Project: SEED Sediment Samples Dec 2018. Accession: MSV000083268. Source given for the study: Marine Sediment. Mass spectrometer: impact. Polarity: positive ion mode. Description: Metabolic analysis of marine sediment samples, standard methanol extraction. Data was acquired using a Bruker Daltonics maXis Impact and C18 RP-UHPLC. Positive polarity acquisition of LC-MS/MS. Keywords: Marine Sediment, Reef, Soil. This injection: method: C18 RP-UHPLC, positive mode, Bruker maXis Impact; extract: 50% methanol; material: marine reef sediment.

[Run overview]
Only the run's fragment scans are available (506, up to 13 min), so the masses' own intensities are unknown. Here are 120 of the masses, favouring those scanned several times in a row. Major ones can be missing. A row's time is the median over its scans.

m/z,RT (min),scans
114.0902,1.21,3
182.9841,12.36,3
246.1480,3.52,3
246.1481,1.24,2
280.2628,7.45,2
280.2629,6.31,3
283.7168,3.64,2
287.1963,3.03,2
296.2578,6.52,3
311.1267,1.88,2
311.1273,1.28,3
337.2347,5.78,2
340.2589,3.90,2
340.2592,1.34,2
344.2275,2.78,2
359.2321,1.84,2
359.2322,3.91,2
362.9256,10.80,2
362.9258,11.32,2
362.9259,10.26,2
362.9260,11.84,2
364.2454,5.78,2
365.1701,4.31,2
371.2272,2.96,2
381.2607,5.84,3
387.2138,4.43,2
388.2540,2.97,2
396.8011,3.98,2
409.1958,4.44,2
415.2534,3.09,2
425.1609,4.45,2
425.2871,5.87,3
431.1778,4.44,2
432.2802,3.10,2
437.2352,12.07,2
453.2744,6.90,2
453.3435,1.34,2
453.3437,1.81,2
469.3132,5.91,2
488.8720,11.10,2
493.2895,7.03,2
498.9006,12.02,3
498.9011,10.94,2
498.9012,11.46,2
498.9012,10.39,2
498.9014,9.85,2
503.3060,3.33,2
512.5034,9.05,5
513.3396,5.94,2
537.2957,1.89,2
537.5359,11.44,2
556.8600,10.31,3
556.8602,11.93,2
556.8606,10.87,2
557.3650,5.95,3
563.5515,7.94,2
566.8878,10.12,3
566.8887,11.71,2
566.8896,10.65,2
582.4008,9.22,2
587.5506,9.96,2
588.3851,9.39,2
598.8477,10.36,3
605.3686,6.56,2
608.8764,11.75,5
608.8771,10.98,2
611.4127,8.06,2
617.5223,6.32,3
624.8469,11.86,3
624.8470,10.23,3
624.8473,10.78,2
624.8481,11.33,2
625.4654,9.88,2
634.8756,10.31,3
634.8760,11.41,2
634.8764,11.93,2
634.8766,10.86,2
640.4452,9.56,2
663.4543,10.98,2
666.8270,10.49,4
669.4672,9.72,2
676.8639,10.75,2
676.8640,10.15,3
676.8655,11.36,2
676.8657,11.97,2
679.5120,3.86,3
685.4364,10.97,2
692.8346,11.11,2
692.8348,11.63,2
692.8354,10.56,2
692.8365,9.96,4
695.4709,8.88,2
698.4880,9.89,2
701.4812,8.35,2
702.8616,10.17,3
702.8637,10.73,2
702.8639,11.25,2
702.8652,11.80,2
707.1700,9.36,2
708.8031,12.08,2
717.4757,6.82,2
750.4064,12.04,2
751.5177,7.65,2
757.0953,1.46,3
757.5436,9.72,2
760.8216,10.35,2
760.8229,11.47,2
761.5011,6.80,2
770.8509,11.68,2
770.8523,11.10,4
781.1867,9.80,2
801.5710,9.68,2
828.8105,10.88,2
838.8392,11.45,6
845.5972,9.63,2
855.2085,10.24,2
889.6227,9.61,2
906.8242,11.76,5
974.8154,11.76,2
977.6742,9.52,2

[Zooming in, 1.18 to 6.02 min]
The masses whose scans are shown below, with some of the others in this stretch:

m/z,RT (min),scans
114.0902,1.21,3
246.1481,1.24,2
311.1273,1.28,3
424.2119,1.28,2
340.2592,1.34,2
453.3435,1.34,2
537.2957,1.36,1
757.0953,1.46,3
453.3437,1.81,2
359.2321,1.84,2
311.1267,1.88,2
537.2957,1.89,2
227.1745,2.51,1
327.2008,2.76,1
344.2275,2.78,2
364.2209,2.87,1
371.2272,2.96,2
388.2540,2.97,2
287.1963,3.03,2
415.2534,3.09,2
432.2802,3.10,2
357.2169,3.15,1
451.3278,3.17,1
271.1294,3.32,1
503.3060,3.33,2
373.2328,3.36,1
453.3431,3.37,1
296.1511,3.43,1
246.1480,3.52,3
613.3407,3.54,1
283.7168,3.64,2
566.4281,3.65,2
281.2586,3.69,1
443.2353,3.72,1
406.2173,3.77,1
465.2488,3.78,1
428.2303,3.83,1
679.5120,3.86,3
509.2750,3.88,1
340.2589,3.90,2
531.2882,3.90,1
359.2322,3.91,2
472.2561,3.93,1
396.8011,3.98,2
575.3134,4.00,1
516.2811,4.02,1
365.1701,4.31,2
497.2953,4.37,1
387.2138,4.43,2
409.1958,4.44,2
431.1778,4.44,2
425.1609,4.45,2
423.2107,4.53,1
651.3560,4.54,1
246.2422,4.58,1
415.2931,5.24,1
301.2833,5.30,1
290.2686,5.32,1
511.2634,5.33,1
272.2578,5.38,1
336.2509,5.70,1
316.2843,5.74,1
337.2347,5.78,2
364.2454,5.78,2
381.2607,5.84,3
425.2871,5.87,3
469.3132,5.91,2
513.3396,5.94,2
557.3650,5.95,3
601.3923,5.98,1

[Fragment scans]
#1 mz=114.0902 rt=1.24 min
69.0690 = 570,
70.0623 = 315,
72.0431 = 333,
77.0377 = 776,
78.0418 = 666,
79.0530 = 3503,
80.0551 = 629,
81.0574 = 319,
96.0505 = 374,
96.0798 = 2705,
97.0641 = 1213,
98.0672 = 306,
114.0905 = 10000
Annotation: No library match. No confident formula. Losses from the precursor: NH3 to 97.0641, H2O to 96.0798, H2O + NH3 to 79.0530, CH3NO to 69.0690.

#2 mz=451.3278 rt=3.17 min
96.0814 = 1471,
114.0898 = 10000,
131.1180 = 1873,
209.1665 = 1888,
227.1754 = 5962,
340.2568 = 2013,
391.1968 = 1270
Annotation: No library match. Formula candidates: C24H43N4O4+ 0.11. By mass alone: 131.1180 C6H15N2O+.

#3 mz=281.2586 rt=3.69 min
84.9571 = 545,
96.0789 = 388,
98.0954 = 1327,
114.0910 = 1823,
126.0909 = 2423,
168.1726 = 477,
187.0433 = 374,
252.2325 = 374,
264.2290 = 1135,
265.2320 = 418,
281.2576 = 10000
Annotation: Likely formula C17H32N2O ([M+H]+, ion C17H33N2O+). (p = 0.75).
Peak formulas, by exact mass: 281.2576 C17H33N2O+ precursor; 252.2325 C16H30NO+ (loss of CH3N); 126.0909 C7H12NO+; 114.0910 C6H12NO+; 98.0954 C6H12N+

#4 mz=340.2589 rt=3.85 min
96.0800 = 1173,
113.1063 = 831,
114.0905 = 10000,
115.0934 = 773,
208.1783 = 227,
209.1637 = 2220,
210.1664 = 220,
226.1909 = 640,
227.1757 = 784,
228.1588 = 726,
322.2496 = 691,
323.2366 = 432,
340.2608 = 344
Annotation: [M+H]+ of C18H33N3O3, probably O=C1CCCCCNC(=O)CCCCCNC(=O)CCCCCN1. (p = 0.70).
Possible structures (probability): O=C1CCCCCNC(=O)CCCCCNC(=O)CCCCCN1 as [M+H]+: 70%; 6-[6-(6-aminohexanoylamino)hexanoylamino]hexanoic acid, NCCCCCC(=O)NCCCCCC(=O)NCCCCCC(=O)O as [M+H-H2O]+: 5%; none of these: 25%
Peak formulas, by exact mass: 340.2608 C18H34N3O3+ precursor; 322.2496 C18H32N3O2+ (loss of H2O); 228.1588 C12H22NO3+; 227.1757 C12H23N2O2+; 226.1909 C12H24N3O+; 209.1637 C12H21N2O+; 114.0905 C6H12NO+; 113.1063 C6H13N2+; 96.0800 C6H10N+

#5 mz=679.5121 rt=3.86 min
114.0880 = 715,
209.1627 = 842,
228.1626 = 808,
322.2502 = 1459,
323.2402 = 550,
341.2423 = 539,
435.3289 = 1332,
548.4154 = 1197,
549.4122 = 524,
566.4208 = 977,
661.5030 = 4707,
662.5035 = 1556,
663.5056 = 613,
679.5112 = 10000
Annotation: Ion formula probably C36H67N6O6+.

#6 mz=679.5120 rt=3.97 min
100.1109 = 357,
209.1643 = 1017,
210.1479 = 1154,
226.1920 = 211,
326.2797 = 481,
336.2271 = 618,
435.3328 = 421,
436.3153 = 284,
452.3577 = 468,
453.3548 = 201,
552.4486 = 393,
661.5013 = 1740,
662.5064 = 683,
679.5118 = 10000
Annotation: Tentatively O=C1CCCCC(=O)NCCCCCCNC(=O)CCCCC(=O)NCCCCCCNC(=O)CCCCC(=O)NCCCCCCN1 (C36H66N6O6, [M+H]+). (p = 0.60).
Possible structures for C36H66N6O6 [M+H]+ (probability): O=C1CCCCC(=O)NCCCCCCNC(=O)CCCCC(=O)NCCCCCCNC(=O)CCCCC(=O)NCCCCCCN1: 60%; none of these: 40%
Peak formulas, by exact mass: 679.5118 C36H67N6O6+ precursor; 661.5013 C36H65N6O5+ (loss of H2O); 552.4486 C30H58N5O4+; 453.3548 C23H45N6O3+; 452.3577 C24H46N5O3+; 435.3328 C24H43N4O3+; 336.2271 C18H30N3O3+; 326.2797 C18H36N3O2+; 210.1479 C12H20NO2+; 209.1643 C12H21N2O+

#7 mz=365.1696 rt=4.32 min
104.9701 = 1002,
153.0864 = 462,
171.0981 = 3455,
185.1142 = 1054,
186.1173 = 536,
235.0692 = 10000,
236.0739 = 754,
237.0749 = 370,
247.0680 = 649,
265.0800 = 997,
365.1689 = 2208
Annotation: Likely formula C14H31O7P ([M+Na]+, ion C14H31NaO7P+).

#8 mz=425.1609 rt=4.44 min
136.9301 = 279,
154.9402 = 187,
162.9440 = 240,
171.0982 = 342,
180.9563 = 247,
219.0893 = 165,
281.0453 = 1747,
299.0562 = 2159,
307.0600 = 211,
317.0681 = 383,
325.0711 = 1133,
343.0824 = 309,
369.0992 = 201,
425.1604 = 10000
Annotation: Likely metal adduct ion. (p = 0.51)

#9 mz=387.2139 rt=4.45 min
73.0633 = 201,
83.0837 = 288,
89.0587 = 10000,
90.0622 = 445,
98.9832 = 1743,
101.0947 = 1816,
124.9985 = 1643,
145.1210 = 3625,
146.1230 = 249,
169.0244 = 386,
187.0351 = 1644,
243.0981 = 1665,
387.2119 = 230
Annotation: Tentatively bis[2-(2-butoxyethoxy)ethyl] hydrogen phosphate, CCCCOCCOCCOP(=O)(O)OCCOCCOCCCC (C16H35O8P, [M+H]+). (p = 0.63). Class: Organic phosphoric acids and derivatives. This ion alone may not settle the call.
Peak formulas, by exact mass: 387.2119 C16H36O8P+ precursor; 243.0981 C8H20O6P+; 98.9832 H4O4P+; 89.0587 C4H9O2+

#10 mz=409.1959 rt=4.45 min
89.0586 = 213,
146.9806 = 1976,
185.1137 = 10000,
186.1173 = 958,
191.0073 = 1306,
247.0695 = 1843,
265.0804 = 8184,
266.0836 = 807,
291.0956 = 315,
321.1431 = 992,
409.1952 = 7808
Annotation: Comes out with scan 9, and together they fit one molecule, C16H35O8P, as [M+H]+ there and [M+Na]+ here. Tentatively bis[2-(2-butoxyethoxy)ethyl] hydrogen phosphate, CCCCOCCOCCOP(=O)(O)OCCOCCOCCCC (C16H35O8P, [M+Na]+). (p = 0.69). Class: Organic phosphoric acids and derivatives.
Possible structures for C16H35O8P [M+Na]+ (probability): bis[2-(2-butoxyethoxy)ethyl] hydrogen phosphate, CCCCOCCOCCOP(=O)(O)OCCOCCOCCCC: 69%; none of these: 31%
Peak formulas, by exact mass: 409.1952 C16H35NaO8P+ precursor; 321.1431 C12H27NaO6P+ (loss of C4H8O2); 265.0804 C8H19NaO6P+; 247.0695 C8H17NaO5P+; 191.0073 C4H9NaO5P+; 185.1137 C8H18NaO3+

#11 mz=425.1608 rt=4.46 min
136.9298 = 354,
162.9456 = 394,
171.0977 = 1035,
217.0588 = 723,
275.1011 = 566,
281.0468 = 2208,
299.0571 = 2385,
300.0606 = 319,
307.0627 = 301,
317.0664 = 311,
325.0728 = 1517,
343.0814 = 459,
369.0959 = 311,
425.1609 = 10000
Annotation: Likely metal adduct ion. (p = 0.51)

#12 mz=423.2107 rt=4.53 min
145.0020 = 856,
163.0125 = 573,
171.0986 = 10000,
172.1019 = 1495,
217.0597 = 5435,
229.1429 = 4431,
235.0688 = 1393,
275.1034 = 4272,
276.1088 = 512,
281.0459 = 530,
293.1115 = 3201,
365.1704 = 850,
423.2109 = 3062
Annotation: Likely formula C17H37O8P ([M+Na]+, ion C17H37NaO8P+). (p = 0.72).
Peak formulas, by exact mass: 423.2109 C17H37NaO8P+ precursor; 365.1704 C14H31NaO7P+ (loss of C3H6O); 293.1115 C10H23NaO6P+; 229.1429 C12H21O4+; 217.0597 C7H15NaO4P+; 171.0986 C7H16NaO3+; 163.0125 C3H9NaO4P+; 145.0020 C3H7NaO3P+

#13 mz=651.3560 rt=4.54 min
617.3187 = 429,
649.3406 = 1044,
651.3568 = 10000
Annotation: Ion formula C29H56NaO14+; adduct and structure open. This ion alone may not settle the call.

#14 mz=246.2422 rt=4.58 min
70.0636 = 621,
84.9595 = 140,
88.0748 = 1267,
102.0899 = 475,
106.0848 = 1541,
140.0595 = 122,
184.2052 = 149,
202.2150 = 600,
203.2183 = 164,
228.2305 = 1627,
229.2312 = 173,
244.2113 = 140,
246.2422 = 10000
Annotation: Ion formula C14H32NO2+; adduct and structure open. This scan alone may not settle the call.

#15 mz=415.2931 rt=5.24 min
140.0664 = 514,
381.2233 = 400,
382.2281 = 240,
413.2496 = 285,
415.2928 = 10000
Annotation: Ion formula C23H40N2NaO3+; adduct and structure open. This ion alone may not settle the call.

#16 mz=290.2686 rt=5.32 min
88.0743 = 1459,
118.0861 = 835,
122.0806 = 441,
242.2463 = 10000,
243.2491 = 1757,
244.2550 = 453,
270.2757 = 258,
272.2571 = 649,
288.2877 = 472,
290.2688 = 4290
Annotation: Ion formula probably C16H36NO3+. This scan alone may not settle the call.

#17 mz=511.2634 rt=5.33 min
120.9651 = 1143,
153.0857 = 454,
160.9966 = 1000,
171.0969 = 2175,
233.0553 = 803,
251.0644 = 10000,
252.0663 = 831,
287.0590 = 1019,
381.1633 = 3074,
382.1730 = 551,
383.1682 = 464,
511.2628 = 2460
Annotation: Ion formula probably C21H45NaO10P+. (p = 0.52).
Possible structures for C21H45O10P [M+Na]+ (probability): tris[3-(3-methoxypropoxy)propyl] phosphate, COCCCOCCCOP(=O)(OCCCOCCCOC)OCCCOCCCOC: 8%; tris[2-(2-propoxyethoxy)ethyl] phosphate, CCCOCCOCCOP(=O)(OCCOCCOCCC)OCCOCCOCCC: 6%; COCC(C)OCC(C)OP(=O)(OC(C)COC(C)COC)OC(C)COC(C)COC (in silico): 3%; none of these: 83%
Peak formulas, by exact mass: 511.2628 C21H45NaO10P+ precursor; 381.1633 C14H31NaO8P+; 251.0644 C7H17NaO6P+; 233.0553 C7H15NaO5P+; 160.9966 C3H7NaO4P+

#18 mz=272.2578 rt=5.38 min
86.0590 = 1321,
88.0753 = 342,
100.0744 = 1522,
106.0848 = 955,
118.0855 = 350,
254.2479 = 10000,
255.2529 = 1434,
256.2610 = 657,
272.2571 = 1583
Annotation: Ion formula C16H34NO2+; adduct and structure open. This scan alone may not settle the call. (p = 0.90).
Peak formulas, by exact mass: 272.2571 C16H34NO2+ precursor; 254.2479 C16H32NO+ (loss of H2O); 86.0590 C4H8NO+

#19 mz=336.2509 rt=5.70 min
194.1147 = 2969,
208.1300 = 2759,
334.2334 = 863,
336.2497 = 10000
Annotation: Likely formula C18H35NO3 ([M+Na]+, ion C18H35NNaO3+). (p = 0.71). Class: Carboxylic acids and derivatives.
Possible structures for C18H35NO3 [M+Na]+ (probability): N-palmitoylglycine, CCCCCCCCCCCCCCCC(=O)NCC(=O)O: 30%; none of these: 70%
Peak formulas, by exact mass: 336.2497 C18H35NNaO3+ precursor; 208.1300 C10H19NNaO2+; 194.1147 C9H17NNaO2+

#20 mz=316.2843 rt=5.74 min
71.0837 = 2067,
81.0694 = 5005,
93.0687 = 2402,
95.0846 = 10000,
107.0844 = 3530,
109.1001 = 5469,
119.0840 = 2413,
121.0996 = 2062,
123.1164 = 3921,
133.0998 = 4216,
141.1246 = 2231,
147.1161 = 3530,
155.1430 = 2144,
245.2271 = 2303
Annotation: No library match. No confident formula. By mass alone: 155.1430 C10H19O+, 81.0694 C6H9+.

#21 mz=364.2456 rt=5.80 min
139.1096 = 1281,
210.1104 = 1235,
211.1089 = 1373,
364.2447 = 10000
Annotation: Ion formula probably C19H35NNaO4+. (p = 0.62).
Peak formulas, by exact mass: 364.2447 C19H35NNaO4+ precursor; 210.1104 C9H17NNaO3+; 139.1096 C7H16NaO+

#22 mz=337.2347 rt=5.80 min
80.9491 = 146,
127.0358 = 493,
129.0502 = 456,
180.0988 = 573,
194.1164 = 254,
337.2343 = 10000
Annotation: Ion formula probably C18H34NaO4+.

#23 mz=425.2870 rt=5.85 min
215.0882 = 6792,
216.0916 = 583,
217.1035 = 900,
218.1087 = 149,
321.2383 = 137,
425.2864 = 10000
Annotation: Likely formula C22H42O6 ([M+Na]+, ion C22H42NaO6+). (p = 0.74).
Peak formulas, by exact mass: 425.2864 C22H42NaO6+ precursor; 217.1035 C8H18NaO5+; 215.0882 C8H16NaO5+

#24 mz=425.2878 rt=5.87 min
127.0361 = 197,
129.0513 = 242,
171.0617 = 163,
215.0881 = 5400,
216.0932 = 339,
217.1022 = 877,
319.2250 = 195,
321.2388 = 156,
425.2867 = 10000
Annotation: Likely formula C22H42O6 ([M+Na]+, ion C22H42NaO6+). (p = 0.74).
Peak formulas, by exact mass: 425.2867 C22H42NaO6+ precursor; 215.0881 C8H16NaO5+; 129.0513 C4H10NaO3+

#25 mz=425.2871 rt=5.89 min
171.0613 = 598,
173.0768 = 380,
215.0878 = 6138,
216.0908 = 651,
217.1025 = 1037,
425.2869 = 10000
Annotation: Likely formula C22H42O6 ([M+Na]+, ion C22H42NaO6+). (p = 0.76).
Peak formulas, by exact mass: 425.2869 C22H42NaO6+ precursor; 215.0878 C8H16NaO5+

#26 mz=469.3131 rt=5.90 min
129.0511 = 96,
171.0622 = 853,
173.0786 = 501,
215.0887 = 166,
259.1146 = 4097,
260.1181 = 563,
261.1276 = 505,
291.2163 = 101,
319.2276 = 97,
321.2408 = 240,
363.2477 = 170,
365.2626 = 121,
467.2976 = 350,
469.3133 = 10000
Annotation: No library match. Formula candidates: C24H46NaO7+ 0.20.

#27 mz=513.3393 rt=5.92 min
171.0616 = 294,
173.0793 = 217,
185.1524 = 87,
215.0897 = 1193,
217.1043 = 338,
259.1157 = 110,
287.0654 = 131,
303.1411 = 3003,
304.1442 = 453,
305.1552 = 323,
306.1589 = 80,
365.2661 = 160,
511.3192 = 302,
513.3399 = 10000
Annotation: Likely formula C26H50O8 ([M+Na]+, ion C26H50NaO8+). (p = 0.77).
Peak formulas, by exact mass: 513.3399 C26H50NaO8+ precursor; 365.2661 C20H38NaO4+; 303.1411 C12H24NaO7+; 217.1043 C8H18NaO5+; 171.0616 C6H12NaO4+

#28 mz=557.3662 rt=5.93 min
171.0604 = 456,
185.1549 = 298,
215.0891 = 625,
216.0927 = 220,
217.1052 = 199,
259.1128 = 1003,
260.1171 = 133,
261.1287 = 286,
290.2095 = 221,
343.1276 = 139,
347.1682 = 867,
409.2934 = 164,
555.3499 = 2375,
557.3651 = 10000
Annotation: Ion formula probably C28H54NaO9+.

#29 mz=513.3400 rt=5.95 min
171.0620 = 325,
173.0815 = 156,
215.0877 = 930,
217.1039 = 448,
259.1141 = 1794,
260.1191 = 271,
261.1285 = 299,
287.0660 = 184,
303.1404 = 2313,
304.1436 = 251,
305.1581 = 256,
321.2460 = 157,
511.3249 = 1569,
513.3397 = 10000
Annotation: Ion formula probably C26H50NaO8+. (p = 0.69).
Peak formulas, by exact mass: 513.3397 C26H50NaO8+ precursor; 305.1581 C14H25O7+; 303.1404 C12H24NaO7+; 259.1141 C10H20NaO6+; 217.1039 C8H18NaO5+; 173.0815 C8H13O4+; 171.0620 C6H12NaO4+

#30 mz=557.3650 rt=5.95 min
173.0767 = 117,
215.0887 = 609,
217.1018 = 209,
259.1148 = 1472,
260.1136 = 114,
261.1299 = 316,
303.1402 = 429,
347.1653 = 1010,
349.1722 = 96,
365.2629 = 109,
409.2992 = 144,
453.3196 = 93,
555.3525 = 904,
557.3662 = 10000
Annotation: Ion formula probably C28H54NaO9+. (p = 0.68).
Peak formulas, by exact mass: 557.3662 C28H54NaO9+ precursor; 303.1402 C12H24NaO7+; 261.1299 C10H22NaO6+; 259.1148 C10H20NaO6+; 217.1018 C17H13+; 215.0887 C8H16NaO5+

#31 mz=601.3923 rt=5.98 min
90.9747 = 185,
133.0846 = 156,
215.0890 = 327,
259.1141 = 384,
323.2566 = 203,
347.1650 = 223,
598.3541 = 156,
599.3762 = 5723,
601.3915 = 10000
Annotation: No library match. No confident formula.

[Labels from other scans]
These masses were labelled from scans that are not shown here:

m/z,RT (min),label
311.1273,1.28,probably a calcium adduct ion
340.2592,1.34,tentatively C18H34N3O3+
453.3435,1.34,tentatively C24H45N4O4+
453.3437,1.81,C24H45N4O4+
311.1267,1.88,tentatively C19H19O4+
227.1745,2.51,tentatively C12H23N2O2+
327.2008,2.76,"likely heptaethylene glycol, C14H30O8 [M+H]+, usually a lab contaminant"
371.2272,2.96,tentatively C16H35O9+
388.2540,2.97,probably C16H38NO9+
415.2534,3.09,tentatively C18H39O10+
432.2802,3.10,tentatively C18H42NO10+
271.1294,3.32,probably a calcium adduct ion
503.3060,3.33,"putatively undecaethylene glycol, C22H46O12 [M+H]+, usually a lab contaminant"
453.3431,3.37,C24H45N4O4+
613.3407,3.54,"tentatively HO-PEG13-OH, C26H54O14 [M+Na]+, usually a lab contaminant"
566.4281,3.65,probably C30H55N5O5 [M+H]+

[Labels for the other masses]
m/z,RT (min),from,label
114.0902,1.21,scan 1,unknown
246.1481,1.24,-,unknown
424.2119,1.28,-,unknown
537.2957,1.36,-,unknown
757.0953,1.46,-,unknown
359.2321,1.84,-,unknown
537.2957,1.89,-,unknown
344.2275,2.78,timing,"probably [M+NH4]+ of the molecule that gives 327.2008 (likely heptaethylene glycol), usually a lab contaminant"
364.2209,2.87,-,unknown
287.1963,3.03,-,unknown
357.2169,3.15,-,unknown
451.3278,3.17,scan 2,unknown
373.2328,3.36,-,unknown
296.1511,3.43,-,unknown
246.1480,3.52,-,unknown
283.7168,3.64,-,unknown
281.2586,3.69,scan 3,probably C17H32N2O [M+H]+
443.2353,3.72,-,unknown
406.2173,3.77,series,"likely a PEG-type polymer or detergent, one of a series with steps of C2H4O"
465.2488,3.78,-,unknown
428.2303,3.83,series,"likely a PEG-type polymer or detergent, one of a series with steps of C2H4O"
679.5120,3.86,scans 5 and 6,"tentatively O=C1CCCCC(=O)NCCCCCCNC(=O)CCCCC(=O)NCCCCCCNC(=O)CCCCC(=O)NCCCCCCN1, C36H66N6O6 [M+H]+, usually a lab contaminant"
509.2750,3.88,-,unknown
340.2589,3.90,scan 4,"likely O=C1CCCCCNC(=O)CCCCCNC(=O)CCCCCN1, C18H33N3O3 [M+H]+, usually a lab contaminant"
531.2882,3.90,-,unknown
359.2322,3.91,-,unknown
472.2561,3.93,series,"likely a PEG-type polymer or detergent, one of a series with steps of C2H4O"
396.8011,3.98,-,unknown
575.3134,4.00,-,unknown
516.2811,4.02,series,"likely a PEG-type polymer or detergent, one of a series with steps of C2H4O"
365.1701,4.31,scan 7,probably C14H31O7P [M+Na]+
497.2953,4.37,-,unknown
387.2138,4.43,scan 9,"tentatively bis[2-(2-butoxyethoxy)ethyl] hydrogen phosphate, C16H35O8P [M+H]+, usually a lab contaminant"
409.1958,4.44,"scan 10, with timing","probably [M+Na]+ of the molecule that gives 387.2138 (C16H35O8P), usually a lab contaminant"
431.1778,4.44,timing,"probably [M+2Na-H]+ of the molecule that gives 387.2138 (C16H35O8P), usually a lab contaminant"
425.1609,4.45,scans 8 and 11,probably a metal adduct ion
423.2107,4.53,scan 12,probably C17H37O8P [M+Na]+
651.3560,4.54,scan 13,probably C29H56NaO14+
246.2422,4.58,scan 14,probably C14H32NO2+
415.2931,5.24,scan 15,probably C23H40N2NaO3+
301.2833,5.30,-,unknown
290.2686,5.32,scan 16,tentatively C16H36NO3+
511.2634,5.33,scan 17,tentatively C21H45NaO10P+
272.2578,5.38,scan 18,probably C16H34NO2+
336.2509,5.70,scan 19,probably C18H35NO3 [M+Na]+
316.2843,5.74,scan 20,unknown
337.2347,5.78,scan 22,"tentatively C18H34NaO4+, in a PEG-type series, so probably a contaminant"
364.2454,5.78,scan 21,tentatively C19H35NNaO4+
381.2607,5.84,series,"likely a PEG-type polymer or detergent, one of a series with steps of C2H4O"
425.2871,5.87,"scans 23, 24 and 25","probably C22H42O6 [M+Na]+, in a PEG-type series, so probably a contaminant"
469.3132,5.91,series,"likely a PEG-type polymer or detergent, one of a series with steps of C2H4O"
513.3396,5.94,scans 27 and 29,"probably C26H50O8 [M+Na]+, in a PEG-type series, so probably a contaminant"
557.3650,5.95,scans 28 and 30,"tentatively C28H54NaO9+, in a PEG-type series, so probably a contaminant"
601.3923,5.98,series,"likely a PEG-type polymer or detergent, one of a series with steps of C2H4O"

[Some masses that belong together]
- At 2.76 min, 2 masses probably come from one molecule, likely heptaethylene glycol (C14H30O8), usually a lab contaminant: 327.2008 [M+H]+ and 344.2275 [M+NH4]+.
- At 4.43 min, 3 masses probably come from one molecule, tentatively bis[2-(2-butoxyethoxy)ethyl] hydrogen phosphate (C16H35O8P), usually a lab contaminant: 387.2138 [M+H]+, 409.1958 [M+Na]+ and 431.1778 [M+2Na-H]+.